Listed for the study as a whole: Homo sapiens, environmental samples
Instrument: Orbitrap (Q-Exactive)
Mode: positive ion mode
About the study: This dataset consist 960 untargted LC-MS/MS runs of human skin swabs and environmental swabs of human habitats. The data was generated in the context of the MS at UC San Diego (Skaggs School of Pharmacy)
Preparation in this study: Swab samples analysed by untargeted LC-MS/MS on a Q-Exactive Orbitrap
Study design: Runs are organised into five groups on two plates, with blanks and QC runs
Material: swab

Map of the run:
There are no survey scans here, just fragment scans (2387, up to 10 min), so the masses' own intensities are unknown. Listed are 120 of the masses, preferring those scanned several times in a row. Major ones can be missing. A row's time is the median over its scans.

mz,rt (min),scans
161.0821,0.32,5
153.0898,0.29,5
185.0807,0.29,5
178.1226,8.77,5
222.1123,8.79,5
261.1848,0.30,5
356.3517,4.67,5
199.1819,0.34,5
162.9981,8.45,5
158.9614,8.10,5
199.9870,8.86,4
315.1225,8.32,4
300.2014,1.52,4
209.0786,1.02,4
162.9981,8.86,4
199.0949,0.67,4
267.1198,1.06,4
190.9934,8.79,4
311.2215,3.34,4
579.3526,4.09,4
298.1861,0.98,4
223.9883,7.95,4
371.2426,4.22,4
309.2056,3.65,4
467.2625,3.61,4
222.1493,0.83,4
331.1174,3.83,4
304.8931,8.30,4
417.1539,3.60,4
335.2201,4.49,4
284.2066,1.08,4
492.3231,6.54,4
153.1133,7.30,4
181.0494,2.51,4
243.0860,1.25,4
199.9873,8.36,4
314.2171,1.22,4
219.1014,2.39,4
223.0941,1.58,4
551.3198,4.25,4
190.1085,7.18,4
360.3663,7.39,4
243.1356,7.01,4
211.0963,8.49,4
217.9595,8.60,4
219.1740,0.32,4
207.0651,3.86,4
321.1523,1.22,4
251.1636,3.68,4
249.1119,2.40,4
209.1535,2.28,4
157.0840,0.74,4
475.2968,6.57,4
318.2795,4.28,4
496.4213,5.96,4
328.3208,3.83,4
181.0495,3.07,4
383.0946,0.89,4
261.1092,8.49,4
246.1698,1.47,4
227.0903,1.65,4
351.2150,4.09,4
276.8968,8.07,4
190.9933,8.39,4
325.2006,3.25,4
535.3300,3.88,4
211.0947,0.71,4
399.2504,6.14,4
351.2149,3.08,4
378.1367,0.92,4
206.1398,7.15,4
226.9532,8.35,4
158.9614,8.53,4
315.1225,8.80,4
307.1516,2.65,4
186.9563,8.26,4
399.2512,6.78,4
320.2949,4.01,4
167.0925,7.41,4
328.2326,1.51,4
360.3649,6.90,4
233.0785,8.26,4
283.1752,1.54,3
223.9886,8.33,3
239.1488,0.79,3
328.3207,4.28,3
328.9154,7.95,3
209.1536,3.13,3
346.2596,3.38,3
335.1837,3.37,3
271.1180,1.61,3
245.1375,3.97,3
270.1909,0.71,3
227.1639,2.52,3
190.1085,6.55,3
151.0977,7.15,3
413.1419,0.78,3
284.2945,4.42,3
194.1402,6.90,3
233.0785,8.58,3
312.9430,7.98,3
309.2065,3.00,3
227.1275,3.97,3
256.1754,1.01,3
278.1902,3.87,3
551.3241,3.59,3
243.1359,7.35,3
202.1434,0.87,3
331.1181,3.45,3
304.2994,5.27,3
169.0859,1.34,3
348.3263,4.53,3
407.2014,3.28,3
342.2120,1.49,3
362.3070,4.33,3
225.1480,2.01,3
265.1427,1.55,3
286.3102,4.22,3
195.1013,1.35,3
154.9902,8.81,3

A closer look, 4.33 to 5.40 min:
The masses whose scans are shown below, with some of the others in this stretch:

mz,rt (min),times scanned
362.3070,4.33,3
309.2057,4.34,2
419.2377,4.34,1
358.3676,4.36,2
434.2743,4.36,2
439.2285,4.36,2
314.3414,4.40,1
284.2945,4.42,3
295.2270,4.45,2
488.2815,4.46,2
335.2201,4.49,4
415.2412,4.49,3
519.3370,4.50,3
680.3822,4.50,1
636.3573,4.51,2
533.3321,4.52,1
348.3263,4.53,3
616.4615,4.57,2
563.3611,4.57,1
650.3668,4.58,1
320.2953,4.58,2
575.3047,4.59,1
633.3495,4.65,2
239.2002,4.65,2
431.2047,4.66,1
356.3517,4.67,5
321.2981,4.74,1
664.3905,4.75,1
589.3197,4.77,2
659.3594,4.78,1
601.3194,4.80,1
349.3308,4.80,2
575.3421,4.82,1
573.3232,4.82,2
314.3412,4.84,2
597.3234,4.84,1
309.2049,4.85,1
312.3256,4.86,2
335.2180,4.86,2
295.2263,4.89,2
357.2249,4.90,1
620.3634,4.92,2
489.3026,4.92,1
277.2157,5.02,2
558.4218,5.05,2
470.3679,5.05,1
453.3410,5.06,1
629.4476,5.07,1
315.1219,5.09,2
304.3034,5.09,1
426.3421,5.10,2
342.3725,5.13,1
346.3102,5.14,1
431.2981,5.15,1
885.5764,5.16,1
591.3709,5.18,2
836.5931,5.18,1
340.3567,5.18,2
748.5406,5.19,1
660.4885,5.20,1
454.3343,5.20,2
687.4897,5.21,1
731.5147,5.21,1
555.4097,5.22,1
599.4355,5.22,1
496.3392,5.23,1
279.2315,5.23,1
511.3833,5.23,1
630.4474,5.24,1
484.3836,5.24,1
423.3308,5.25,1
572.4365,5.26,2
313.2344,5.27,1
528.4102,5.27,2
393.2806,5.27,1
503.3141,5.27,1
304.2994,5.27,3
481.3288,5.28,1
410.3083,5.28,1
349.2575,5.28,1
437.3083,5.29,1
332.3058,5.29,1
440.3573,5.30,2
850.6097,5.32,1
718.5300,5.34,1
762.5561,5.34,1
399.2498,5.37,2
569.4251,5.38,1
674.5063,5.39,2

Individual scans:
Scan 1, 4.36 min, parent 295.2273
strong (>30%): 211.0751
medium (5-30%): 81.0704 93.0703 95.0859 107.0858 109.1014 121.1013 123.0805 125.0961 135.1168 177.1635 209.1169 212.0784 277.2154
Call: Ion C18H31O3+, likely [M+H]+ of C18H30O3; structure open. Estimated probability 0.97.
Peak assignments: m/z 277.2154 C18H29O2+; m/z 209.1169 C12H17O3+; m/z 177.1635 C13H21+; m/z 135.1168 C10H15+; m/z 125.0961 C8H13O+; m/z 123.0805 C8H11O+; m/z 121.1013 C9H13+; m/z 109.1014 C8H13+; m/z 107.0858 C8H11+; m/z 95.0859 C7H11+; m/z 93.0703 C7H9+; m/z 81.0704 C6H9+

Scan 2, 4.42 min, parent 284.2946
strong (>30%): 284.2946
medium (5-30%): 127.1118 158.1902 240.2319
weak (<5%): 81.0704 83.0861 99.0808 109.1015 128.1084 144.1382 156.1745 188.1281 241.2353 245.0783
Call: Ion C18H38NO+, likely [M+H]+ of C18H37NO; structure open. Estimated probability 0.72.
Peak assignments: m/z 284.2946 precursor; m/z 240.2319 C15H30NO+; m/z 158.1902 C10H24N+; m/z 156.1745 C10H22N+; m/z 144.1382 C8H18NO+; m/z 127.1118 C8H15O+; m/z 109.1015 C8H13+; m/z 99.0808 C6H11O+; m/z 83.0861 C6H11+; m/z 81.0704 C6H9+

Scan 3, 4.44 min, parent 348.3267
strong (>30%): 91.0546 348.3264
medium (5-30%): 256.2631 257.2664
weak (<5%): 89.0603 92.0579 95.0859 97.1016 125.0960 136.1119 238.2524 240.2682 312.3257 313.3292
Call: Ion C23H42NO+, likely [M]+ of C23H42NO; structure open. Estimated probability 0.88. Likely class: Benzene and substituted derivatives.
Possible structures for C23H42NO [M]+ (probability): CCCCCCCCCCCCC(O)C[N+](C)(C)Cc1ccccc1 (in silico): 0.16; something else: 0.84
Peak assignments: m/z 348.3264 precursor; m/z 256.2631 C16H34NO+; m/z 91.0546 C7H7+

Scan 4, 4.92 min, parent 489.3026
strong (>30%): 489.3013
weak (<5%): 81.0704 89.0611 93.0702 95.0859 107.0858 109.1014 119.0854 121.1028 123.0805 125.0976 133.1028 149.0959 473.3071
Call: Tentatively CCCCCCCCC(=O)OCCOCCOCCOCCOCCOCCOCCO (C23H46O9, [M+Na]+). Estimated probability 0.56. Likely class: Fatty Acyls. Another ion of the same compound would help confirm this.
Peak assignments: m/z 489.3013 precursor; m/z 149.0959 C10H13O+; m/z 123.0805 C8H11O+; m/z 119.0854 C9H11+; m/z 109.1014 C8H13+; m/z 107.0858 C8H11+; m/z 95.0859 C7H11+; m/z 93.0702 C7H9+; m/z 81.0704 C6H9+

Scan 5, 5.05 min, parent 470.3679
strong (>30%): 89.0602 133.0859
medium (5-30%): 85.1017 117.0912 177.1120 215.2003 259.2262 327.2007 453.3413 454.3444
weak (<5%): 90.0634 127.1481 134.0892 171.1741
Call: Tentatively CCCCCCCCCOCCOCCOCCOCCOCCOCCOCCO (C23H48O8, [M+NH4]+). Estimated probability 0.62.
Possible structures for C23H48O8 [M+NH4]+ (probability): CCCCCCCCCOCCOCCOCCOCCOCCOCCOCCO: 0.62; something else: 0.38
Peak assignments: m/z 453.3413 C23H49O8+; m/z 327.2007 C14H31O8+; m/z 215.2003 C13H27O2+; m/z 177.1120 C8H17O4+; m/z 171.1741 C11H23O+; m/z 133.0859 C6H13O3+; m/z 127.1481 C9H19+; m/z 117.0912 C6H13O2+; m/z 89.0602 C4H9O2+; m/z 85.1017 C6H13+

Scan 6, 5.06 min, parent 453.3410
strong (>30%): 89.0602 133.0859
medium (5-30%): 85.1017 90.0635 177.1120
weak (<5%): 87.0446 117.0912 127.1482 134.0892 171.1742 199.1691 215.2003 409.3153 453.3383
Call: Appears at about the same time as scan 5, and the two masses fit one molecule, C23H48O8, as [M+NH4]+ there and [M+H]+ here. The ion is then C23H49O8+.
Peak assignments: m/z 453.3383 precursor; m/z 177.1120 C8H17O4+; m/z 133.0859 C6H13O3+; m/z 117.0912 C6H13O2+; m/z 89.0602 C4H9O2+; m/z 85.1017 C6H13+

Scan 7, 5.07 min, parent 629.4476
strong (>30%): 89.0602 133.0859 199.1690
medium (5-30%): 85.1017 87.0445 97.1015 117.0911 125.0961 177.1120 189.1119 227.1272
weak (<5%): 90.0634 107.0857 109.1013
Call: Ion C31H65O12+, likely [M+H]+ of C31H64O12; structure open. Estimated probability 0.95.
Possible structures for C31H64O12 [M+H]+ (probability): CCCCCCCCCOCCOCCOCCOCCOCCOCCOCCOCCOCCOCCOCCO: 0.35; something else: 0.65
Peak assignments: m/z 227.1272 C12H19O4+; m/z 199.1690 C12H23O2+; m/z 189.1119 C9H17O4+; m/z 177.1120 C8H17O4+; m/z 133.0859 C6H13O3+; m/z 125.0961 C8H13O+; m/z 117.0911 C6H13O2+; m/z 109.1013 C8H13+; m/z 107.0857 C8H11+; m/z 97.1015 C7H13+; m/z 89.0602 C4H9O2+; m/z 87.0445 C4H7O2+; m/z 85.1017 C6H13+

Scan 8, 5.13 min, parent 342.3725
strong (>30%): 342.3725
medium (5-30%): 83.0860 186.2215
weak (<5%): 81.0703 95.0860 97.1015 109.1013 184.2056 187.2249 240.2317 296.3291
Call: Ion formula C22H48NO+; adduct and structure open. Estimated probability 1.00.
Possible structures for C22H48NO [M]+ (probability): CCCCCCCCCC[N+](C)(C)CCCCCCCCCCO (in silico): 0.13; decyl-(2-hydroxydecyl)-dimethylazanium, CCCCCCCCCC[N+](C)(C)CC(O)CCCCCCCC: 0.08; something else: 0.79
Peak assignments: m/z 342.3725 precursor; m/z 186.2215 C12H28N+; m/z 184.2056 C12H26N+; m/z 109.1013 C8H13+; m/z 97.1015 C7H13+; m/z 95.0860 C7H11+; m/z 83.0860 C6H11+; m/z 81.0703 C6H9+

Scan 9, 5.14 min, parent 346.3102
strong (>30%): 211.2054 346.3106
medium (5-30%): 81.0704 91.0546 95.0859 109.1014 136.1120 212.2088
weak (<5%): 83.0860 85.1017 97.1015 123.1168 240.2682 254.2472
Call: Ion C23H40NO+, likely [M]+ of C23H40NO; structure open. Estimated probability 0.97. Likely class: Benzene and substituted derivatives.
Possible structures for C23H40NO [M]+ (probability): CCCCCCCCCCC(=O)CCC[N+](C)(C)Cc1ccccc1 (in silico): 0.17; something else: 0.83
Peak assignments: m/z 346.3106 precursor; m/z 211.2054 C14H27O+; m/z 136.1120 C9H14N+; m/z 109.1014 C8H13+; m/z 95.0859 C7H11+; m/z 91.0546 C7H7+; m/z 81.0704 C6H9+

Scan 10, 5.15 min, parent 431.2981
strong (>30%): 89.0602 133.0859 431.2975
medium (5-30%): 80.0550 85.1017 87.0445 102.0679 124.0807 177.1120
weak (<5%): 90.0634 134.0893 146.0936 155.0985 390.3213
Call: Ion formula C21H44NaO7+; adduct and structure open. Another ion of the same compound would help confirm this. Estimated probability 0.95.
Peak assignments: m/z 431.2975 precursor; m/z 177.1120 C8H17O4+; m/z 133.0859 C6H13O3+; m/z 89.0602 C4H9O2+; m/z 87.0445 C4H7O2+; m/z 85.1017 C6H13+

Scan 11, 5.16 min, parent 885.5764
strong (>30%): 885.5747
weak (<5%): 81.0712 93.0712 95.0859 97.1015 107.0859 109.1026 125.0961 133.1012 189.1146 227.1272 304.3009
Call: Ion C42H86NaO17+, likely [M+Na]+ of C42H86O17; structure open. Estimated probability 0.87. Likely class: Organooxygen compounds. Another ion of the same compound would help confirm this.
Peak assignments: m/z 885.5747 precursor; m/z 227.1272 C12H19O4+; m/z 133.1012 C10H13+; m/z 125.0961 C8H13O+; m/z 107.0859 C8H11+; m/z 97.1015 C7H13+; m/z 95.0859 C7H11+

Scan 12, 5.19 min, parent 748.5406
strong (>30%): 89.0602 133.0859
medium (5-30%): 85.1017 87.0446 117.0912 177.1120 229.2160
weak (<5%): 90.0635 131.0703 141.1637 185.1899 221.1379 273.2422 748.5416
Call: Tentatively CCCCCCCCCCOCCOCCOCCOCCOCCOCCOCCOCCOCCOCCOCCOCCOCCO or a related isomer (C36H74O14, [M+NH4]+). Estimated probability 0.58. Likely class: Organooxygen compounds.
Peak assignments: m/z 748.5416 precursor; m/z 273.2422 C16H33O3+; m/z 229.2160 C14H29O2+; m/z 177.1120 C8H17O4+; m/z 133.0859 C6H13O3+; m/z 117.0912 C6H13O2+; m/z 89.0602 C4H9O2+; m/z 87.0446 C4H7O2+; m/z 85.1017 C6H13+

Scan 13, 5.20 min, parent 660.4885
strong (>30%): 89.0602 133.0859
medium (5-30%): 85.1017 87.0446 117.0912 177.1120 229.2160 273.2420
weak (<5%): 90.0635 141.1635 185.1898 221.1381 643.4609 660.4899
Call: Tentatively CCCCCCCCCCOCCOCCOCCOCCOCCOCCOCCOCCOCCOCCOCCO or a related isomer (C32H66O12, [M+NH4]+). Estimated probability 0.59. Likely class: Organooxygen compounds.
Peak assignments: m/z 660.4899 precursor; m/z 643.4609 C32H67O12+; m/z 273.2420 C16H33O3+; m/z 229.2160 C14H29O2+; m/z 177.1120 C8H17O4+; m/z 141.1635 C10H21+; m/z 133.0859 C6H13O3+; m/z 117.0912 C6H13O2+; m/z 89.0602 C4H9O2+; m/z 87.0446 C4H7O2+; m/z 85.1017 C6H13+

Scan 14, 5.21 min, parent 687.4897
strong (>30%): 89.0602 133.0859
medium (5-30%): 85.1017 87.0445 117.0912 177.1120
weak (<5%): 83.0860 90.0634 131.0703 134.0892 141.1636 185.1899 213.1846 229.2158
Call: Tentatively CCCCCCCCCCOCCOCCOCCOCCOCCOCCOCCOCCOCCOCCOCCOCCO or a related isomer (C34H70O13, [M+H]+). Estimated probability 0.69.
Peak assignments: m/z 213.1846 C13H25O2+; m/z 177.1120 C8H17O4+; m/z 133.0859 C6H13O3+; m/z 117.0912 C6H13O2+; m/z 89.0602 C4H9O2+; m/z 87.0445 C4H7O2+; m/z 85.1017 C6H13+

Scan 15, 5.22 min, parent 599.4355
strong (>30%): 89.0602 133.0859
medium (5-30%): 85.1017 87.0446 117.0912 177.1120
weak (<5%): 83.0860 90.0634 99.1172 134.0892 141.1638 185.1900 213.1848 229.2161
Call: Tentatively CCCCCCCCCCOCCOCCOCCOCCOCCOCCOCCOCCOCCOCCO or a related isomer (C30H62O11, [M+H]+). Estimated probability 0.58. Likely class: Organooxygen compounds.
Peak assignments: m/z 177.1120 C8H17O4+; m/z 133.0859 C6H13O3+; m/z 117.0912 C6H13O2+; m/z 89.0602 C4H9O2+; m/z 87.0446 C4H7O2+; m/z 85.1017 C6H13+

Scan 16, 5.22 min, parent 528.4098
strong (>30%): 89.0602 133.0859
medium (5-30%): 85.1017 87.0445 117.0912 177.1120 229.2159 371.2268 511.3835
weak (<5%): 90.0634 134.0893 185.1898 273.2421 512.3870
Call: Tentatively CCCCCCCCCCOCCOCCOCCOCCOCCOCCOCCOCCO or a related isomer (C26H54O9, [M+NH4]+). Estimated probability 0.51. Likely class: Organooxygen compounds.
Possible structures for C26H54O9 [M+NH4]+ (probability): CCCCCCCCCCOCCOCCOCCOCCOCCOCCOCCOCCO: 0.47; CC(C)CCCCCCCOCCOCCOCCOCCOCCOCCOCCOCCO: 0.08; CCCCCC(CCC)COCCOCCOCCOCCOCCOCCOCCOCCO: 0.04; something else: 0.41
Peak assignments: m/z 511.3835 C26H55O9+; m/z 371.2268 C16H35O9+; m/z 273.2421 C16H33O3+; m/z 229.2159 C14H29O2+; m/z 185.1898 C12H25O+; m/z 177.1120 C8H17O4+; m/z 133.0859 C6H13O3+; m/z 117.0912 C6H13O2+; m/z 89.0602 C4H9O2+; m/z 87.0445 C4H7O2+; m/z 85.1017 C6H13+

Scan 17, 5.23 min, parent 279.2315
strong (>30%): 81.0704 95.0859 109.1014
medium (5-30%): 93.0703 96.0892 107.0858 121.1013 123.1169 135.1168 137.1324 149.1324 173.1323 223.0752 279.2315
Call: Probably FA 18:3, C18H30O2, as [M+H]+. Estimated probability 0.83.
Peak assignments: m/z 279.2315 precursor; m/z 149.1324 C11H17+; m/z 137.1324 C10H17+; m/z 135.1168 C10H15+; m/z 123.1169 C9H15+; m/z 121.1013 C9H13+; m/z 109.1014 C8H13+; m/z 107.0858 C8H11+; m/z 95.0859 C7H11+; m/z 93.0703 C7H9+; m/z 81.0704 C6H9+

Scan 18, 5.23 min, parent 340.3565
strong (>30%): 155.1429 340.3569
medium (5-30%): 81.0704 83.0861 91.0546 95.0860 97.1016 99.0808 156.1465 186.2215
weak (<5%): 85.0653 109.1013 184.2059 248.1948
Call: Ion C22H46NO+, likely [M]+ of C22H46NO; structure open. Estimated probability 0.82.
Possible structures for C22H46NO [M]+ (probability): CCCCCCCCCC[N+](C)(C)CCCCCCCCC(C)=O (in silico): 0.21; something else: 0.79
Peak assignments: m/z 340.3569 precursor; m/z 186.2215 C12H28N+; m/z 184.2059 C12H26N+; m/z 155.1429 C10H19O+; m/z 109.1013 C8H13+; m/z 99.0808 C6H11O+; m/z 97.1016 C7H13+; m/z 95.0860 C7H11+; m/z 85.0653 C5H9O+; m/z 83.0861 C6H11+; m/z 81.0704 C6H9+

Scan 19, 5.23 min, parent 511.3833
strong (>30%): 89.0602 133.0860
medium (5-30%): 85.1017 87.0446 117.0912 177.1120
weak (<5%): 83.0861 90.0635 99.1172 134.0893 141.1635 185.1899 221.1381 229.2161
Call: Comes out with scan 16, and together they fit one molecule, C26H54O9, as [M+NH4]+ there and [M+H]+ here. Tentatively CCCCCCCCCCOCCOCCOCCOCCOCCOCCOCCOCCO or a related isomer (C26H54O9, [M+H]+). Estimated probability 0.60. Likely class: Organooxygen compounds.
Peak assignments: m/z 177.1120 C8H17O4+; m/z 133.0860 C6H13O3+; m/z 117.0912 C6H13O2+; m/z 89.0602 C4H9O2+; m/z 87.0446 C4H7O2+; m/z 85.1017 C6H13+

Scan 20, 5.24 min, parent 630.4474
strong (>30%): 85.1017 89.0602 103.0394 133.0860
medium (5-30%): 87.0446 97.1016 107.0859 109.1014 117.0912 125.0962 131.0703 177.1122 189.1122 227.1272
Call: Ranked ion formulas (unconfirmed): C34H65NO7P+ 0.39. By mass alone: 133.0860 C6H13O3+, 131.0703 C6H11O3+, 125.0962 C8H13O+, 117.0912 C6H13O2+, 109.1014 C8H13+, 107.0859 C8H11+, 103.0394 C4H7O3+, 97.1016 C7H13+, 89.0602 C4H9O2+, 87.0446 C4H7O2+, 85.1017 C6H13+. Commonly read as 133.0860 (polyethylene glycol unit), 89.0602 (polyethylene glycol unit), though other structures fit.

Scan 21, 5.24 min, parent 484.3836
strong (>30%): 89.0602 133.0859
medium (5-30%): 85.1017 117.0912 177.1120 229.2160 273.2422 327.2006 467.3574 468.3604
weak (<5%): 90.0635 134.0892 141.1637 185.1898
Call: Tentatively CCCCCCCCCCOCCOCCOCCOCCOCCOCCOCCO or a related isomer (C24H50O8, [M+NH4]+). Estimated probability 0.51. Likely class: Organooxygen compounds.
Peak assignments: m/z 467.3574 C24H51O8+; m/z 327.2006 C14H31O8+; m/z 229.2160 C14H29O2+; m/z 185.1898 C12H25O+; m/z 177.1120 C8H17O4+; m/z 133.0859 C6H13O3+; m/z 117.0912 C6H13O2+; m/z 89.0602 C4H9O2+; m/z 85.1017 C6H13+

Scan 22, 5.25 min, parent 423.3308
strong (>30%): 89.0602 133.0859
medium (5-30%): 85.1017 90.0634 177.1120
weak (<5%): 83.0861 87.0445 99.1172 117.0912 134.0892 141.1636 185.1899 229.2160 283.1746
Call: Tentatively CCCCCCCCCCOCCOCCOCCOCCOCCOCCO or a related isomer (C22H46O7, [M+H]+). Estimated probability 0.63. Likely class: Organooxygen compounds.
Peak assignments: m/z 283.1746 C12H27O7+; m/z 177.1120 C8H17O4+; m/z 133.0859 C6H13O3+; m/z 89.0602 C4H9O2+; m/z 85.1017 C6H13+

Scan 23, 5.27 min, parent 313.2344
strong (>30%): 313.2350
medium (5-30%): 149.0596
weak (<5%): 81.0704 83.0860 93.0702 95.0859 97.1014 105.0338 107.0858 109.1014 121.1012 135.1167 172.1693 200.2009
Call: Ion formula C16H34NaO4+; adduct and structure open. Another ion of the same compound would help confirm this.

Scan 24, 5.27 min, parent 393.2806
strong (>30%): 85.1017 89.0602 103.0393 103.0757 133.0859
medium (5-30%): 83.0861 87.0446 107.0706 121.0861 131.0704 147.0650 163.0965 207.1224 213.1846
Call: By mass alone: 133.0859 C6H13O3+, 131.0704 C6H11O3+, 121.0861 C5H13O3+, 107.0706 C4H11O3+, 103.0757 C5H11O2+, 103.0393 C4H7O3+, 89.0602 C4H9O2+, 87.0446 C4H7O2+, 85.1017 C6H13+, 83.0861 C6H11+. Commonly read as 133.0859 (polyethylene glycol unit), 89.0602 (polyethylene glycol unit), though other structures fit.

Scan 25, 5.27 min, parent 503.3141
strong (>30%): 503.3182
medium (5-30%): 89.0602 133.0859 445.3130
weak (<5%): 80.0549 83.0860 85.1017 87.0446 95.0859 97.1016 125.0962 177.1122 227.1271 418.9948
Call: By mass alone: 133.0859 C6H13O3+, 125.0962 C8H13O+, 97.1016 C7H13+, 95.0859 C7H11+, 89.0602 C4H9O2+, 87.0446 C4H7O2+, 85.1017 C6H13+, 83.0860 C6H11+. Commonly read as 133.0859 (polyethylene glycol unit), 89.0602 (polyethylene glycol unit), though other structures fit.

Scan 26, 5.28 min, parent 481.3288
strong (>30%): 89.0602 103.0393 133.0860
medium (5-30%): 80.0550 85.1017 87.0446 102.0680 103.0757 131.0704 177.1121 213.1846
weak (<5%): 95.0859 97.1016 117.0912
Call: Tentative composition C26H45N2O6+. This spectrum alone may not be enough to confirm it. Estimated probability 0.55.
Possible structures for C26H41NO6 [M+NH4]+ (probability): 7-oxo-glycodeoxycholate, CC(CCC(=O)NCC(=O)O)C1CCC2C3C(=O)CC4CC(O)CCC4(C)C3CC(O)C12C: 0.27; something else: 0.73
Peak assignments: m/z 213.1846 C13H25O2+; m/z 131.0704 C6H11O3+; m/z 117.0912 C6H13O2+; m/z 103.0757 C5H11O2+; m/z 103.0393 C4H7O3+; m/z 97.1016 C7H13+; m/z 95.0859 C7H11+; m/z 87.0446 C4H7O2+; m/z 85.1017 C6H13+

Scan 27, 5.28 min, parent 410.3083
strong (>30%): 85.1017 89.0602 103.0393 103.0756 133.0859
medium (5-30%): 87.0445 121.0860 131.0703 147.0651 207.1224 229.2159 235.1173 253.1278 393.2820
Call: Mass differences fit NH3 to 393.2820. By mass alone: 133.0859 C6H13O3+, 131.0703 C6H11O3+, 121.0860 C5H13O3+, 103.0756 C5H11O2+, 103.0393 C4H7O3+, 89.0602 C4H9O2+, 87.0445 C4H7O2+, 85.1017 C6H13+. Commonly read as 133.0859 (polyethylene glycol unit), 89.0602 (polyethylene glycol unit), though other structures fit.

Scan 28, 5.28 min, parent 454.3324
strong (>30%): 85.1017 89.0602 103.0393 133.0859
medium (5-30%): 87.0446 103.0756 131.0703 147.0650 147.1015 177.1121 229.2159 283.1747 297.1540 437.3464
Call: By mass alone: 147.1015 C7H15O3+, 133.0859 C6H13O3+, 131.0703 C6H11O3+, 103.0756 C5H11O2+, 103.0393 C4H7O3+, 89.0602 C4H9O2+, 87.0446 C4H7O2+, 85.1017 C6H13+. Commonly read as 133.0859 (polyethylene glycol unit), 89.0602 (polyethylene glycol unit), though other structures fit.

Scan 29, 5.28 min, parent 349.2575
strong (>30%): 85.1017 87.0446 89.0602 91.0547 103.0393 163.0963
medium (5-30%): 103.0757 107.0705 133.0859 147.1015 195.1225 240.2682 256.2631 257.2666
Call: Ion C18H37O6+, likely [M+H]+ of C18H36O6; structure open. Estimated probability 0.98.
Possible structures for C18H36O6 [M+H]+ (probability): 2-[2-[2-(2-decoxyethoxy)ethoxy]ethoxy]acetic acid, CCCCCCCCCCOCCOCCOCCOCC(=O)O: 0.12; something else: 0.88
Peak assignments: m/z 195.1225 C8H19O5+; m/z 163.0963 C7H15O4+; m/z 147.1015 C7H15O3+; m/z 133.0859 C6H13O3+; m/z 107.0705 C4H11O3+; m/z 103.0757 C5H11O2+; m/z 103.0393 C4H7O3+; m/z 91.0547 C7H7+; m/z 89.0602 C4H9O2+; m/z 87.0446 C4H7O2+; m/z 85.1017 C6H13+

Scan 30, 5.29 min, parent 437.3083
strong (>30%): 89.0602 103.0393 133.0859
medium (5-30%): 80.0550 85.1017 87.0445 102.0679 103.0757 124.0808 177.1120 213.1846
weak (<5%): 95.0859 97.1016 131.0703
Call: Ion C22H45O8+, likely [M+H]+ of C22H44O8; structure open. Estimated probability 0.89.
Possible structures for C22H44O8 [M+H]+ (probability): CCCCCCCCCCOCCOCCOCCOCCOCCOCC(=O)O: 0.23; something else: 0.77
Peak assignments: m/z 213.1846 C13H25O2+; m/z 177.1120 C8H17O4+; m/z 133.0859 C6H13O3+; m/z 131.0703 C6H11O3+; m/z 103.0757 C5H11O2+; m/z 103.0393 C4H7O3+; m/z 97.1016 C7H13+; m/z 95.0859 C7H11+; m/z 89.0602 C4H9O2+; m/z 87.0445 C4H7O2+; m/z 85.1017 C6H13+

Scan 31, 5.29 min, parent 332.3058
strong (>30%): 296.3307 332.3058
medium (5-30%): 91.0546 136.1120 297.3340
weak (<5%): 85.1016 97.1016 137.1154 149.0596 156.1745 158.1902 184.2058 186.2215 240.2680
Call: By mass alone: 136.1120 C9H14N+, 91.0546 C7H7+. Commonly read as 91.0546 (benzyl or tropylium), though other structures fit.

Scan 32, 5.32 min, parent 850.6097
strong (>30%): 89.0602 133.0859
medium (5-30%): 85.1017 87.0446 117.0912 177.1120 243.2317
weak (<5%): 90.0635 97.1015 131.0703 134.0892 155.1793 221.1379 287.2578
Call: Tentatively CCCCCCCCCCCOCCOCCOCCOCCOCCOCCOCCOCCOCCOCCOCCOCCOCCOCCOCCO or a related isomer (C41H84O16, [M+NH4]+). Estimated probability 0.52.
Possible structures for C41H84O16 [M+NH4]+ (probability): CCCCCCCCCCCOCCOCCOCCOCCOCCOCCOCCOCCOCCOCCOCCOCCOCCOCCOCCO: 0.40; something else: 0.60
Peak assignments: m/z 243.2317 C15H31O2+; m/z 177.1120 C8H17O4+; m/z 133.0859 C6H13O3+; m/z 131.0703 C6H11O3+; m/z 117.0912 C6H13O2+; m/z 89.0602 C4H9O2+; m/z 87.0446 C4H7O2+; m/z 85.1017 C6H13+

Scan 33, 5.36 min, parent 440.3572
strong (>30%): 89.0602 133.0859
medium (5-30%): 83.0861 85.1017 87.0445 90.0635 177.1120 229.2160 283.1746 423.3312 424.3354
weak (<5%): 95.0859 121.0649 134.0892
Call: Comes out with scan 22, and the two masses fit one molecule, C22H46O7, as [M+H]+ there and [M+NH4]+ here. Tentatively CCCCCCCCCCOCCOCCOCCOCCOCCOCCO or a related isomer (C22H46O7, [M+NH4]+). Estimated probability 0.51. Likely class: Organooxygen compounds.
Possible structures for C22H46O7 [M+NH4]+ (probability): CCCCCCCCCCOCCOCCOCCOCCOCCOCCO: 0.40; CC(C)CCCCCCCOCCOCCOCCOCCOCCOCCO: 0.06; something else: 0.54
Peak assignments: m/z 423.3312 C22H47O7+; m/z 283.1746 C12H27O7+; m/z 229.2160 C14H29O2+; m/z 177.1120 C8H17O4+; m/z 133.0859 C6H13O3+; m/z 121.0649 C8H9O+; m/z 89.0602 C4H9O2+; m/z 87.0445 C4H7O2+; m/z 85.1017 C6H13+; m/z 83.0861 C6H11+

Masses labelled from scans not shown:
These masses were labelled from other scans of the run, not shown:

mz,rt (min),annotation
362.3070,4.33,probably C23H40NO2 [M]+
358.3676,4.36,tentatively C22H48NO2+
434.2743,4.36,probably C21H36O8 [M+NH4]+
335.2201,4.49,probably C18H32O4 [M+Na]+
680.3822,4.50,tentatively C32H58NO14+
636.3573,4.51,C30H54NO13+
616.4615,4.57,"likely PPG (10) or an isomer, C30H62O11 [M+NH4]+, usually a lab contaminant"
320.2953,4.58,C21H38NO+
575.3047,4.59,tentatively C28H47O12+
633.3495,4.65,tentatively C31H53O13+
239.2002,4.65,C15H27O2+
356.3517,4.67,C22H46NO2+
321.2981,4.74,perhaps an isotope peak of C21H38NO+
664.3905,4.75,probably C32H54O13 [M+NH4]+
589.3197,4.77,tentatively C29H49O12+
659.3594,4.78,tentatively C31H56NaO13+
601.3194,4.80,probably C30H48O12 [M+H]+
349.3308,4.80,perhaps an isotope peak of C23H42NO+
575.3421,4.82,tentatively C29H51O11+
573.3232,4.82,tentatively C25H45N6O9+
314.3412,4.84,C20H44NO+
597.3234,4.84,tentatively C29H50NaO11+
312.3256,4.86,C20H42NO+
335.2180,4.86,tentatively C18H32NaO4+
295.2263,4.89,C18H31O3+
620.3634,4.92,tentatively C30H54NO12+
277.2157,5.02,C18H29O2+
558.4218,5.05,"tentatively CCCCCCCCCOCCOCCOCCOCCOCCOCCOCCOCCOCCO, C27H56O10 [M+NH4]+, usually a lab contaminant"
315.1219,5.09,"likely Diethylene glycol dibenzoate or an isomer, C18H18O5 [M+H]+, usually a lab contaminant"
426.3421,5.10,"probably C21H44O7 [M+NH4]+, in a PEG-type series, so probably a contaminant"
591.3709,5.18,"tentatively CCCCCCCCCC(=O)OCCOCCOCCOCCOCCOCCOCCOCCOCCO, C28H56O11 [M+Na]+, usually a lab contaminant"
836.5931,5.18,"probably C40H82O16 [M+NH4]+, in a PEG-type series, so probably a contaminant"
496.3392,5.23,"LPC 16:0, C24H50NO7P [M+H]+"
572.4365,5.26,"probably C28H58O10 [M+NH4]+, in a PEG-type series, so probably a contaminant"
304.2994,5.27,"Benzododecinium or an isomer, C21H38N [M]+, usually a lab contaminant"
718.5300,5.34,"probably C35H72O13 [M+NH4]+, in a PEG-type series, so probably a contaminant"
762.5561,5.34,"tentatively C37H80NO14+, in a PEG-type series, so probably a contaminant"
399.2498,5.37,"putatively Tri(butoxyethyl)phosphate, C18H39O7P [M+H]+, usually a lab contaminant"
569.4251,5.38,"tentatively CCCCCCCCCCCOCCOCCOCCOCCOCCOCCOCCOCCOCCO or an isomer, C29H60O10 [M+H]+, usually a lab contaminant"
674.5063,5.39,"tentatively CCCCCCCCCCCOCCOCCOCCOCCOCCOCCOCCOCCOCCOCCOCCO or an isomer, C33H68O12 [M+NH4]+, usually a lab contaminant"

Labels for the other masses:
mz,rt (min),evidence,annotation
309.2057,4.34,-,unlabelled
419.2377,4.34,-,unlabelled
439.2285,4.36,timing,probably [M+Na]+ of the molecule that gives 434.2743 (C21H36O8)
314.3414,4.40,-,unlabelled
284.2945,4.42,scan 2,probably C18H37NO [M+H]+
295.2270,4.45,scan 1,probably C18H30O3 [M+H]+
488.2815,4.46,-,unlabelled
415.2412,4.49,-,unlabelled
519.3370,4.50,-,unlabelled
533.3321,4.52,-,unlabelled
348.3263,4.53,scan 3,probably C23H42NO [M]+
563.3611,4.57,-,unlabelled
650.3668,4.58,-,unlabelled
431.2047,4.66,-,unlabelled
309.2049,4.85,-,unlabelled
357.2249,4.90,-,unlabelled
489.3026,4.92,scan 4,"tentatively CCCCCCCCC(=O)OCCOCCOCCOCCOCCOCCOCCO, C23H46O9 [M+Na]+, usually a lab contaminant"
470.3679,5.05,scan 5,"tentatively CCCCCCCCCOCCOCCOCCOCCOCCOCCOCCO, C23H48O8 [M+NH4]+, usually a lab contaminant"
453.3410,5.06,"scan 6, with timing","probably [M+H]+ of the molecule that gives 470.3679 (tentatively CCCCCCCCCOCCOCCOCCOCCOCCOCCOCCO), usually a lab contaminant"
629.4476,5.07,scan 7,probably C31H64O12 [M+H]+
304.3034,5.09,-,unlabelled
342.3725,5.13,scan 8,C22H48NO+
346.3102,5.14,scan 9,probably C23H40NO [M]+
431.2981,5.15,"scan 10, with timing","probably [M+Na]+ of the molecule that gives 426.3421 (C21H44O7), in a PEG-type series, so probably a contaminant"
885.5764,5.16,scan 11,probably C42H86O17 [M+Na]+
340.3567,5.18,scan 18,probably C22H46NO [M]+
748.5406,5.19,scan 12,"tentatively CCCCCCCCCCOCCOCCOCCOCCOCCOCCOCCOCCOCCOCCOCCOCCOCCO or an isomer, C36H74O14 [M+NH4]+, usually a lab contaminant"
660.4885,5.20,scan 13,"tentatively CCCCCCCCCCOCCOCCOCCOCCOCCOCCOCCOCCOCCOCCOCCO or an isomer, C32H66O12 [M+NH4]+, usually a lab contaminant"
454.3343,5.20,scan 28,unlabelled
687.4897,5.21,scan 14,"tentatively CCCCCCCCCCOCCOCCOCCOCCOCCOCCOCCOCCOCCOCCOCCOCCO or an isomer, C34H70O13 [M+H]+, usually a lab contaminant"
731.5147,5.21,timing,"probably [M+H]+ of the molecule that gives 748.5406 (C36H74O14), usually a lab contaminant"
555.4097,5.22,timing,"probably [M+H]+ of the molecule that gives 572.4365 (C28H58O10), in a PEG-type series, so probably a contaminant"
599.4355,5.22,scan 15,"tentatively CCCCCCCCCCOCCOCCOCCOCCOCCOCCOCCOCCOCCOCCO or an isomer, C30H62O11 [M+H]+, usually a lab contaminant"
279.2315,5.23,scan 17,"likely FA 18:3, C18H30O2 [M+H]+"
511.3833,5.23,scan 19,"tentatively CCCCCCCCCCOCCOCCOCCOCCOCCOCCOCCOCCO or an isomer, C26H54O9 [M+H]+, usually a lab contaminant"
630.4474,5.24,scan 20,unlabelled
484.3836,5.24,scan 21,"tentatively CCCCCCCCCCOCCOCCOCCOCCOCCOCCOCCO or an isomer, C24H50O8 [M+NH4]+, usually a lab contaminant"
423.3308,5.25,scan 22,"tentatively CCCCCCCCCCOCCOCCOCCOCCOCCOCCO or an isomer, C22H46O7 [M+H]+, usually a lab contaminant"
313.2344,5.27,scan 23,probably C16H34NaO4+
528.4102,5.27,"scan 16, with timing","probably [M+NH4]+ of the molecule that gives 511.3833 (tentatively CCCCCCCCCCOCCOCCOCCOCCOCCOCCOCCOCCO or an isomer), usually a lab contaminant"
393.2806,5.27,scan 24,unlabelled
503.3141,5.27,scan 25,unlabelled
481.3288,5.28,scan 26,tentatively C26H45N2O6+
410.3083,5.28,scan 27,unlabelled
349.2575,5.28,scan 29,probably C18H36O6 [M+H]+
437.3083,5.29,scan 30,probably C22H44O8 [M+H]+
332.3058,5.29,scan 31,unlabelled
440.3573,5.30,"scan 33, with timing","probably [M+NH4]+ of the molecule that gives 423.3308 (tentatively CCCCCCCCCCOCCOCCOCCOCCOCCOCCO or an isomer), usually a lab contaminant"
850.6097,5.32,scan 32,"tentatively CCCCCCCCCCCOCCOCCOCCOCCOCCOCCOCCOCCOCCOCCOCCOCCOCCOCCOCCO or an isomer, C41H84O16 [M+NH4]+, usually a lab contaminant"

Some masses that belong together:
- At 4.36 min, 2 masses probably come from one molecule, C21H36O8: 434.2743 [M+NH4]+ and 439.2285 [M+Na]+.
- At 5.05 min, 2 masses probably come from one molecule, tentatively CCCCCCCCCOCCOCCOCCOCCOCCOCCOCCO (C23H48O8), usually a lab contaminant: 470.3679 [M+NH4]+ and 453.3410 [M+H]+.
- At 5.10 min, 2 masses probably come from one molecule, C21H44O7, in a PEG-type series, so probably a contaminant: 426.3421 [M+NH4]+ and 431.2981 [M+Na]+.
- At 5.19 min, 2 masses probably come from one molecule, tentatively CCCCCCCCCCOCCOCCOCCOCCOCCOCCOCCOCCOCCOCCOCCOCCOCCO or an isomer (C36H74O14), usually a lab contaminant: 748.5406 [M+NH4]+ and 731.5147 [M+H]+.
- At 5.23 min, 2 masses probably come from one molecule, tentatively CCCCCCCCCCOCCOCCOCCOCCOCCOCCOCCOCCO or an isomer (C26H54O9), usually a lab contaminant: 511.3833 [M+H]+ and 528.4102 [M+NH4]+.
- At 5.25 min, 2 masses probably come from one molecule, tentatively CCCCCCCCCCOCCOCCOCCOCCOCCOCCO or an isomer (C22H46O7), usually a lab contaminant: 423.3308 [M+H]+ and 440.3573 [M+NH4]+.
- At 5.26 min, 2 masses probably come from one molecule, C28H58O10, in a PEG-type series, so probably a contaminant: 572.4365 [M+NH4]+ and 555.4097 [M+H]+.